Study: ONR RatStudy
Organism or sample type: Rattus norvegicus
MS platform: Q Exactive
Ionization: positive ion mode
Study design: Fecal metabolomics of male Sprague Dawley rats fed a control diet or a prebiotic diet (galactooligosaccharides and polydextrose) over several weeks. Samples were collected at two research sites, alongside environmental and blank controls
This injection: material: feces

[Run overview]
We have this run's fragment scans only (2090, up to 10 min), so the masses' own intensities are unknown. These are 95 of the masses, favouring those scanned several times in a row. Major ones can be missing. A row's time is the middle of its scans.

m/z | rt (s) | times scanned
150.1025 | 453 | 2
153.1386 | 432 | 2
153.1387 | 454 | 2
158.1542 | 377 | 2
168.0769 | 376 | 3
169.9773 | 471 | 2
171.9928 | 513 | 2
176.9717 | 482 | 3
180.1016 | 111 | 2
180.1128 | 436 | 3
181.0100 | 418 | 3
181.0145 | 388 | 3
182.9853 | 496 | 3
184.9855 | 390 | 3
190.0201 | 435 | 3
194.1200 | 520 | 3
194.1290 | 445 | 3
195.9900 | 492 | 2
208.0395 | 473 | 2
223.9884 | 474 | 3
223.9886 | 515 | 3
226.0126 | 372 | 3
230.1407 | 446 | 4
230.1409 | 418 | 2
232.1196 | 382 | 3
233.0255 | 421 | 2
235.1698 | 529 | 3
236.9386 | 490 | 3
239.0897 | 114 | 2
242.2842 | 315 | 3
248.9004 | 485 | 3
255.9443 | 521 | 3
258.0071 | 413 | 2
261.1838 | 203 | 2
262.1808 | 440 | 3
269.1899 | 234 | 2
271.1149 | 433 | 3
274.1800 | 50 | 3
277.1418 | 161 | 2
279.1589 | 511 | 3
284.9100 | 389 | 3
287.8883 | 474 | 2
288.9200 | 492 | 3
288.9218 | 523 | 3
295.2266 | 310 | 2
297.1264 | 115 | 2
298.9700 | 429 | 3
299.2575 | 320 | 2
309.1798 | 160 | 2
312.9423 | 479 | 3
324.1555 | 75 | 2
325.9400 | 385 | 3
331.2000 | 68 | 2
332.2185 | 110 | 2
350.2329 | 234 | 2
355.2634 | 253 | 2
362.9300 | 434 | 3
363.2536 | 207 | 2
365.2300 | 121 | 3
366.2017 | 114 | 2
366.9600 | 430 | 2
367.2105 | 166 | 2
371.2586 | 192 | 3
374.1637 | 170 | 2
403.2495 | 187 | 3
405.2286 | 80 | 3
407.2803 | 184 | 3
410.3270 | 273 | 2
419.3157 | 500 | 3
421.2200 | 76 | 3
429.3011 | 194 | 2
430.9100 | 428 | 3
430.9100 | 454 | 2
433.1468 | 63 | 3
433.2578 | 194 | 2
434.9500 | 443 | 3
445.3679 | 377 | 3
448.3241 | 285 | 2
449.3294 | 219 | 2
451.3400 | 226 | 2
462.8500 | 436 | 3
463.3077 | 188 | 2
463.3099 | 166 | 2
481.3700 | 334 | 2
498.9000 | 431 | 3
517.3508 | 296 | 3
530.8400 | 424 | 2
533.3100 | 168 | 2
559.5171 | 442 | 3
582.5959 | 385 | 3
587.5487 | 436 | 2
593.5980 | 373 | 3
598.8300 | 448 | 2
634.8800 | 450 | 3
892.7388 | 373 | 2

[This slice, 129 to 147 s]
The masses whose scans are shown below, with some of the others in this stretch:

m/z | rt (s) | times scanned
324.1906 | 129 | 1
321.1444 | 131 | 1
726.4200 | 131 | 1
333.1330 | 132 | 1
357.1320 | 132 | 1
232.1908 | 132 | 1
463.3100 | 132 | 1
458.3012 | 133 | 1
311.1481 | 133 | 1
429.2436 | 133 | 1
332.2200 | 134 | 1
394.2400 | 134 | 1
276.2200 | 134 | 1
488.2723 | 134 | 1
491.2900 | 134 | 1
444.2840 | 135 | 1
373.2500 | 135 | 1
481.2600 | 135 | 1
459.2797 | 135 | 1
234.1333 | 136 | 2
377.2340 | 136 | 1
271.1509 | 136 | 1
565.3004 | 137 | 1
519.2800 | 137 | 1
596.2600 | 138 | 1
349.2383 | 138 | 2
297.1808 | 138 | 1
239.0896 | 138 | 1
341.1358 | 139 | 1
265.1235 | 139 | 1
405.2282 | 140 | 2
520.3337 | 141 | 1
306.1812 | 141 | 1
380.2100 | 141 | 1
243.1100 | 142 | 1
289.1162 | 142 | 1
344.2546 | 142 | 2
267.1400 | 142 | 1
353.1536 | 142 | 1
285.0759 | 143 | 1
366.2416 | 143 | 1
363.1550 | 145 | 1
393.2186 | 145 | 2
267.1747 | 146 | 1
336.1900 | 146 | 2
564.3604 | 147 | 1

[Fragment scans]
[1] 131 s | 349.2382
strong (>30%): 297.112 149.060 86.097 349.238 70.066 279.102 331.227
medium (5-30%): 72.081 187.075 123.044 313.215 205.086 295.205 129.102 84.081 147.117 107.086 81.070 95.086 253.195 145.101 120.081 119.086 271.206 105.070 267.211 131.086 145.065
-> Losses from the precursor: H2O to 331.227. Fragments with one fitting formula: 147.117 C11H15+, 145.101 C11H13+, 131.086 C10H11+, 120.081 C8H10N+, 119.086 C9H11+, 107.086 C8H11+, 105.070 C8H9+, 95.086 C7H11+, 86.097 C5H12N+, 84.081 C5H10N+, 81.070 C6H9+, 72.081 C4H10N+, 70.066 C4H8N+.

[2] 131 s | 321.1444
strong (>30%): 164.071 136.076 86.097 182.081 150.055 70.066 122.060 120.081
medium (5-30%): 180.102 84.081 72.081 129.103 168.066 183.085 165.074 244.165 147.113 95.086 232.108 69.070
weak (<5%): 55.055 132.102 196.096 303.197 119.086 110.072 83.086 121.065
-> Ion formula probably C16H21N2O5+. This spectrum alone may not be enough to confirm it.
Peak formulas, by exact mass: 55.055 = C4H7+; 69.070 = C5H9+; 70.066 = C4H8N+; 72.081 = C4H10N+; 84.081 = C5H10N+; 86.097 = C5H12N+; 95.086 = C7H11+; 120.081 = C8H10N+; 122.060 = C7H8NO+; 129.103 = C6H13N2O+; 132.102 = C6H14NO2+; 136.076 = C8H10NO+; 147.113 = C6H15N2O2+; 150.055 = C8H8NO2+; 164.071 = C9H10NO2+; 168.066 = C8H10NO3+; 180.102 = C10H14NO2+; 182.081 = C9H12NO3+; 196.096 = C10H14NO3+

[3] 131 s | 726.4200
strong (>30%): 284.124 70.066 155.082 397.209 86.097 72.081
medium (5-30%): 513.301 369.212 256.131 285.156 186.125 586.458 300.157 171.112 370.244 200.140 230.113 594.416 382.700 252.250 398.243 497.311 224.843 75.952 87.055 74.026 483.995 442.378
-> Fragments with one fitting formula: 87.055 C3H7N2O+, 86.097 C5H12N+, 72.081 C4H10N+, 70.066 C4H8N+.

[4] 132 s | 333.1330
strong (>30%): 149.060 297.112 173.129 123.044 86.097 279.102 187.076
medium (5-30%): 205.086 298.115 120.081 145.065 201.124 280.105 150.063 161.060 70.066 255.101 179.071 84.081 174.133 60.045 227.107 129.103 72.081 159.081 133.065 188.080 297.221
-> Losses from the precursor: 2 H2O to 297.112, 3 H2O to 279.102, C6H10O4 to 187.076. Fragments with one fitting formula: 120.081 C8H10N+, 86.097 C5H12N+, 84.081 C5H10N+, 72.081 C4H10N+, 70.066 C4H8N+, 60.045 C2H6NO+.

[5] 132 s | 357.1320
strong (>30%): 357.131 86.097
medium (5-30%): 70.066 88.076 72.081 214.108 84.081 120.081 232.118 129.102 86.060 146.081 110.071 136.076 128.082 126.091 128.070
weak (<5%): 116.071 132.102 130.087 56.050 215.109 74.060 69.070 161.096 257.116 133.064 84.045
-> Fragments with one fitting formula: 146.081 C6H12NO3+, 130.087 C6H12NO2+, 120.081 C8H10N+, 116.071 C5H10NO2+, 88.076 C4H10NO+, 86.097 C5H12N+, 86.060 C4H8NO+, 84.081 C5H10N+, 74.060 C3H8NO+, 72.081 C4H10N+, 70.066 C4H8N+, 69.070 C5H9+, 56.050 C3H6N+. Tentative formulas, best first: C12H25N2O8S+, score 0.24.

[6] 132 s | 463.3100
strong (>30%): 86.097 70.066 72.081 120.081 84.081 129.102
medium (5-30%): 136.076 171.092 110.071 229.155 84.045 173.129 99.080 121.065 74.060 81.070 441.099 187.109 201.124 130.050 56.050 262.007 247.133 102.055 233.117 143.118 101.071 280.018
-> Fragments with one fitting formula: 171.092 C11H11N2+, 130.050 C5H8NO3+, 120.081 C8H10N+, 102.055 C4H8NO2+, 101.071 C4H9N2O+, 86.097 C5H12N+, 84.081 C5H10N+, 84.045 C4H6NO+, 81.070 C6H9+, 74.060 C3H8NO+, 72.081 C4H10N+, 70.066 C4H8N+, 56.050 C3H6N+.

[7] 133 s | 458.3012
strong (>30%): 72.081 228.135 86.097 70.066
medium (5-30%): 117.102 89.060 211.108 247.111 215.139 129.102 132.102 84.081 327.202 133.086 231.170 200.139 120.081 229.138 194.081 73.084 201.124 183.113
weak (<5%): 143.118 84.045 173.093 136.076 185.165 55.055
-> Ion C21H40N5O6+, likely [M+H]+ of C21H39N5O6; structure open.
Peak formulas, by exact mass: 70.066 = C4H8N+; 72.081 = C4H10N+; 84.045 = C4H6NO+; 84.081 = C5H10N+; 86.097 = C5H12N+; 117.102 = C5H13N2O+; 120.081 = C8H10N+; 129.102 = C6H13N2O+; 132.102 = C6H14NO2+; 136.076 = C8H10NO+; 143.118 = C7H15N2O+; 173.093 = C7H13N2O3+; 183.113 = C9H15N2O2+; 194.081 = C10H12NO3+; 200.139 = C9H18N3O2+; 201.124 = C9H17N2O3+; 211.108 = C10H15N2O3+; 215.139 = C10H19N2O3+; 228.135 = C10H18N3O3+; 231.170 = C11H23N2O3+; 247.111 = C18H15O+; 327.202 = C15H27N4O4+
Structure candidates for C21H39N5O6 [M+H]+, most likely first: CC(C)CC(NC(=O)C(NC(=O)C(CCC(N)=O)NC(=O)C(N)C(C)C)C(C)C)C(=O)O (in silico), p=7%; CCC(C)C(NC(=O)C(NC(=O)C(CCC(N)=O)NC(=O)C(N)C(C)C)C(C)C)C(=O)O (in silico), p=3%; not listed, p=90%

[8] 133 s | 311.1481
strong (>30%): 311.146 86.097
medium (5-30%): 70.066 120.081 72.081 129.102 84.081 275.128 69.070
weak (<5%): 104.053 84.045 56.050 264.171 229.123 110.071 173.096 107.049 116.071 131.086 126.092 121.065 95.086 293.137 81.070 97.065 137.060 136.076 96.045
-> Ion formula probably C12H19N6O4+. This spectrum alone may not be enough to confirm it.
Peak formulas, by exact mass: 56.050 = C3H6N+; 69.070 = C5H9+; 70.066 = C4H8N+; 72.081 = C4H10N+; 81.070 = C6H9+; 84.045 = C4H6NO+; 84.081 = C5H10N+; 86.097 = C5H12N+; 95.086 = C7H11+; 96.045 = C5H6NO+; 97.065 = C6H9O+; 107.049 = C7H7O+; 110.071 = C5H8N3+; 116.071 = C5H10NO2+; 120.081 = C8H10N+; 121.065 = C8H9O+; 126.092 = C7H12NO+; 129.102 = C6H13N2O+; 136.076 = C8H10NO+; 137.060 = C8H9O2+; 293.137 = C12H17N6O3+; 311.146 = C12H19N6O4+ (precursor)

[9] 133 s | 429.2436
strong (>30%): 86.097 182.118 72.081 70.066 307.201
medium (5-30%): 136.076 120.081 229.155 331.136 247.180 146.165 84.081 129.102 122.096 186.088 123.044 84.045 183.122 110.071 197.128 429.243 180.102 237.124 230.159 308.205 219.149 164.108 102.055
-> Fragments with one fitting formula: 164.108 C10H14NO+, 146.165 C7H20N3+, 122.096 C8H12N+, 120.081 C8H10N+, 102.055 C4H8NO2+, 86.097 C5H12N+, 84.081 C5H10N+, 84.045 C4H6NO+, 72.081 C4H10N+, 70.066 C4H8N+.

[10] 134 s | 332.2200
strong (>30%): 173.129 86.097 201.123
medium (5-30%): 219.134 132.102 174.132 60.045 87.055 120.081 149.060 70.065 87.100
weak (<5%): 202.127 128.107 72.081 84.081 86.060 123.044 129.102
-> Ion C15H30N3O5+, likely [M+H]+ of C15H29N3O5; structure open.
Peak formulas, by exact mass: 60.045 = C2H6NO+; 70.065 = C4H8N+; 86.097 = C5H12N+; 87.055 = C3H7N2O+; 120.081 = C8H10N+; 132.102 = C6H14NO2+; 149.060 = C9H9O2+; 173.129 = C8H17N2O2+; 201.123 = C9H17N2O3+; 219.134 = C9H19N2O4+
Structure candidates for C15H29N3O5 [M+H]+, most likely first: Ile-Ser-Ile, CCC(C)C(N)C(=O)NC(CO)C(=O)NC(C(=O)O)C(C)CC, p=11%; Leu-Ser-Leu, CC(C)CC(N)C(=O)NC(CO)C(=O)NC(CC(C)C)C(=O)O, p=6%; Ile-Ser-Leu, CCC(C)C(N)C(=O)NC(CO)C(=O)NC(CC(C)C)C(=O)O, p=4%; Leu-Ser-Ile, CCC(C)C(NC(=O)C(CO)NC(=O)C(N)CC(C)C)C(=O)O, p=4%; not listed, p=75%

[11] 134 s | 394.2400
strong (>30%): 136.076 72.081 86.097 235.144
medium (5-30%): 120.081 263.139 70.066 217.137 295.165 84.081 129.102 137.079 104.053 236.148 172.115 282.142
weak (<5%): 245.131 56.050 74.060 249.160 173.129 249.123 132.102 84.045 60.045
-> Fragments with one fitting formula: 120.081 C8H10N+, 86.097 C5H12N+, 84.081 C5H10N+, 72.081 C4H10N+, 70.066 C4H8N+.

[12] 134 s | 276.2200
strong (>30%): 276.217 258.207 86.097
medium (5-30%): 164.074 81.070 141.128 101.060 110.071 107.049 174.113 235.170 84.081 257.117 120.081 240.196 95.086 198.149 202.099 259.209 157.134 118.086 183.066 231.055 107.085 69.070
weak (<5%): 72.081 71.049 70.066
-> Fragments with one fitting formula: 86.097 C5H12N+, 84.081 C5H10N+, 72.081 C4H10N+, 70.066 C4H8N+, 69.070 C5H9+.

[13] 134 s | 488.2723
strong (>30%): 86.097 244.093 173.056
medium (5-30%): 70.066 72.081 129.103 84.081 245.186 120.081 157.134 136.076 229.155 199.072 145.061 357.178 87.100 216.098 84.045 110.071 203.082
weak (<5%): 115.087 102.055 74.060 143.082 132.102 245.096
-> Ion formula probably C21H38N5O8+.
Peak formulas, by exact mass: 70.066 = C4H8N+; 72.081 = C4H10N+; 74.060 = C3H8NO+; 84.045 = C4H6NO+; 84.081 = C5H10N+; 86.097 = C5H12N+; 102.055 = C4H8NO2+; 110.071 = C5H8N3+; 115.087 = C5H11N2O+; 120.081 = C8H10N+; 129.103 = C6H13N2O+; 132.102 = C6H14NO2+; 136.076 = C8H10NO+; 143.082 = C6H11N2O2+; 145.061 = C5H9N2O3+; 157.134 = C8H17N2O+; 173.056 = C6H9N2O4+; 199.072 = C8H11N2O4+; 203.082 = C11H11N2O2+; 216.098 = C8H14N3O4+; 229.155 = C11H21N2O3+; 244.093 = C9H14N3O5+; 245.186 = C12H25N2O3+; 357.178 = C15H25N4O6+

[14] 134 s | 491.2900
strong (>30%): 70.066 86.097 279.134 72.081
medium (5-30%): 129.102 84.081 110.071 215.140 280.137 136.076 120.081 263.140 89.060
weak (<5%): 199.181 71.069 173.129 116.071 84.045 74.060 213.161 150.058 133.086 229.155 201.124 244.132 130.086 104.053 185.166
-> Ion C25H39N4O6+, likely [M+H]+ of C25H38N4O6; structure open. This scan alone may not settle the call.
Peak formulas, by exact mass: 70.066 = C4H8N+; 72.081 = C4H10N+; 84.081 = C5H10N+; 86.097 = C5H12N+; 110.071 = C5H8N3+; 116.071 = C5H10NO2+; 120.081 = C8H10N+; 129.102 = C6H13N2O+; 136.076 = C8H10NO+; 173.129 = C8H17N2O2+; 199.181 = C11H23N2O+; 215.140 = C10H19N2O3+; 263.140 = C14H19N2O3+; 279.134 = C14H19N2O4+

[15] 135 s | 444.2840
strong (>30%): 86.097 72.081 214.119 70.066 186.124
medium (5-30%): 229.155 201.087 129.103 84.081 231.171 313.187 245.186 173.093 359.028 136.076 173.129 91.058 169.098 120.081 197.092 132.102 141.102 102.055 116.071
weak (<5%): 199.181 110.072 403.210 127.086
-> Ion C20H38N5O6+, likely [M+H]+ of C20H37N5O6; structure open.
Peak formulas, by exact mass: 70.066 = C4H8N+; 72.081 = C4H10N+; 84.081 = C5H10N+; 86.097 = C5H12N+; 102.055 = C4H8NO2+; 110.072 = C5H8N3+; 116.071 = C5H10NO2+; 120.081 = C8H10N+; 127.086 = C6H11N2O+; 129.103 = C6H13N2O+; 132.102 = C6H14NO2+; 136.076 = C8H10NO+; 141.102 = C7H13N2O+; 169.098 = C8H13N2O2+; 173.093 = C7H13N2O3+; 173.129 = C8H17N2O2+; 186.124 = C8H16N3O2+; 197.092 = C9H13N2O3+; 199.181 = C11H23N2O+; 201.087 = C8H13N2O4+; 214.119 = C9H16N3O3+; 229.155 = C11H21N2O3+; 231.171 = C11H23N2O3+; 245.186 = C12H25N2O3+; 313.187 = C14H25N4O4+

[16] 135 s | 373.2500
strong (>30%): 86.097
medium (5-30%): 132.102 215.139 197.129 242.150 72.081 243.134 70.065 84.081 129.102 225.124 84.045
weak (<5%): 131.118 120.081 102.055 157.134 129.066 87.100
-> Fragments with one fitting formula: 86.097 C5H12N+, 84.081 C5H10N+, 84.045 C4H6NO+, 72.081 C4H10N+, 70.065 C4H8N+. Tentative formulas, best first: C22H33N2O3+, score 0.09.

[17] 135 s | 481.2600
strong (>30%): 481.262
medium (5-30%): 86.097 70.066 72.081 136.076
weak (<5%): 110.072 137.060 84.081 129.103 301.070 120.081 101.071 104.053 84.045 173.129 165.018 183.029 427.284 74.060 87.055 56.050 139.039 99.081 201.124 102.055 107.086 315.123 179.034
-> Fragments with one fitting formula: 120.081 C8H10N+, 101.071 C4H9N2O+, 87.055 C3H7N2O+, 86.097 C5H12N+, 84.081 C5H10N+, 84.045 C4H6NO+, 74.060 C3H8NO+, 72.081 C4H10N+, 70.066 C4H8N+.

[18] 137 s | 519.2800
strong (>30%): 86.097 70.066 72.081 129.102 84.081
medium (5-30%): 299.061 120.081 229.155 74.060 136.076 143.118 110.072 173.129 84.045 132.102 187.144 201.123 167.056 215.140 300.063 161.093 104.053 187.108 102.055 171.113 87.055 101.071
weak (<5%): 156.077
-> Fragments with one fitting formula: 120.081 C8H10N+, 102.055 C4H8NO2+, 101.071 C4H9N2O+, 87.055 C3H7N2O+, 86.097 C5H12N+, 84.081 C5H10N+, 84.045 C4H6NO+, 74.060 C3H8NO+, 72.081 C4H10N+, 70.066 C4H8N+.

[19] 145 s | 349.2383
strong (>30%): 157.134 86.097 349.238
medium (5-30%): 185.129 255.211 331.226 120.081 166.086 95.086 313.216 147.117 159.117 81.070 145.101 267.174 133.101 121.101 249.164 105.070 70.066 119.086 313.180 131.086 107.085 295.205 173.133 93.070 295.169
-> Losses from the precursor: H2O to 331.226, 2 H2O to 313.216. Fragments with one fitting formula: 173.133 C13H17+, 159.117 C12H15+, 147.117 C11H15+, 145.101 C11H13+, 133.101 C10H13+, 131.086 C10H11+, 120.081 C8H10N+, 119.086 C9H11+, 107.085 C8H11+, 105.070 C8H9+, 95.086 C7H11+, 93.070 C7H9+, 86.097 C5H12N+, 81.070 C6H9+, 70.066 C4H8N+.

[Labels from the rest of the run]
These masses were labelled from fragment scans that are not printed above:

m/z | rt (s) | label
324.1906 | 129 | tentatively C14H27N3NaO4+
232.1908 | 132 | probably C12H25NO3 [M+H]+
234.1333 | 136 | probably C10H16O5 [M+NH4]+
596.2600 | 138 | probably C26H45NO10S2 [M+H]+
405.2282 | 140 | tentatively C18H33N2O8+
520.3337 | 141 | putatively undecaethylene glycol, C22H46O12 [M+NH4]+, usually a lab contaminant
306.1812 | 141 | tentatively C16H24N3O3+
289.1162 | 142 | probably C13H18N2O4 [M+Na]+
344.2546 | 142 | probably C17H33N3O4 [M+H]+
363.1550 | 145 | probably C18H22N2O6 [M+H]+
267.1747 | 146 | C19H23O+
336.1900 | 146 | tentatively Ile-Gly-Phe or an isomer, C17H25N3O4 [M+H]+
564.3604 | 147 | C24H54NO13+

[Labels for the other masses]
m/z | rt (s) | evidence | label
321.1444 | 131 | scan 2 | tentatively C16H21N2O5+
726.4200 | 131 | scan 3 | unassigned
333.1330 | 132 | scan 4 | unassigned
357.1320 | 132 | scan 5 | unassigned
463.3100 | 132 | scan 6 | unassigned
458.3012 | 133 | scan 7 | probably C21H39N5O6 [M+H]+
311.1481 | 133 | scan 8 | tentatively C12H19N6O4+
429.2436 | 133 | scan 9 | unassigned
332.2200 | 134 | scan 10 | probably C15H29N3O5 [M+H]+
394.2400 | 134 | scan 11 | unassigned
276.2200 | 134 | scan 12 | unassigned
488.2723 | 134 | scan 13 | tentatively C21H38N5O8+
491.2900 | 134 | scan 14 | probably C25H38N4O6 [M+H]+
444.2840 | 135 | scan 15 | probably C20H37N5O6 [M+H]+
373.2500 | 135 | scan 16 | unassigned
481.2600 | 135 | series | probably a PEG-type polymer or detergent, one of a series 44.026 Da apart in neutral mass
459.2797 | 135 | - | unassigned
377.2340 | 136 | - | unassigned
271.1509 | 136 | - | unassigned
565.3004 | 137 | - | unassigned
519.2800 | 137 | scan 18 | unassigned
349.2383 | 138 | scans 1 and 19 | unassigned
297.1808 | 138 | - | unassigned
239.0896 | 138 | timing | probably [M+Na]+ of the molecule that gives 234.1333 (C10H16O5)
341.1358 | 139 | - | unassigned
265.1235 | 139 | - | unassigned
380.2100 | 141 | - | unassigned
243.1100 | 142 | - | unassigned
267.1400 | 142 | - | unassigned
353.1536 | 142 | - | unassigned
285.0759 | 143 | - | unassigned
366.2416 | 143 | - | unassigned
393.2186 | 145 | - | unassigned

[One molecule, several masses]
- At 136 s, 2 masses probably come from one molecule, C10H16O5: 234.1333 [M+NH4]+ and 239.0896 [M+Na]+.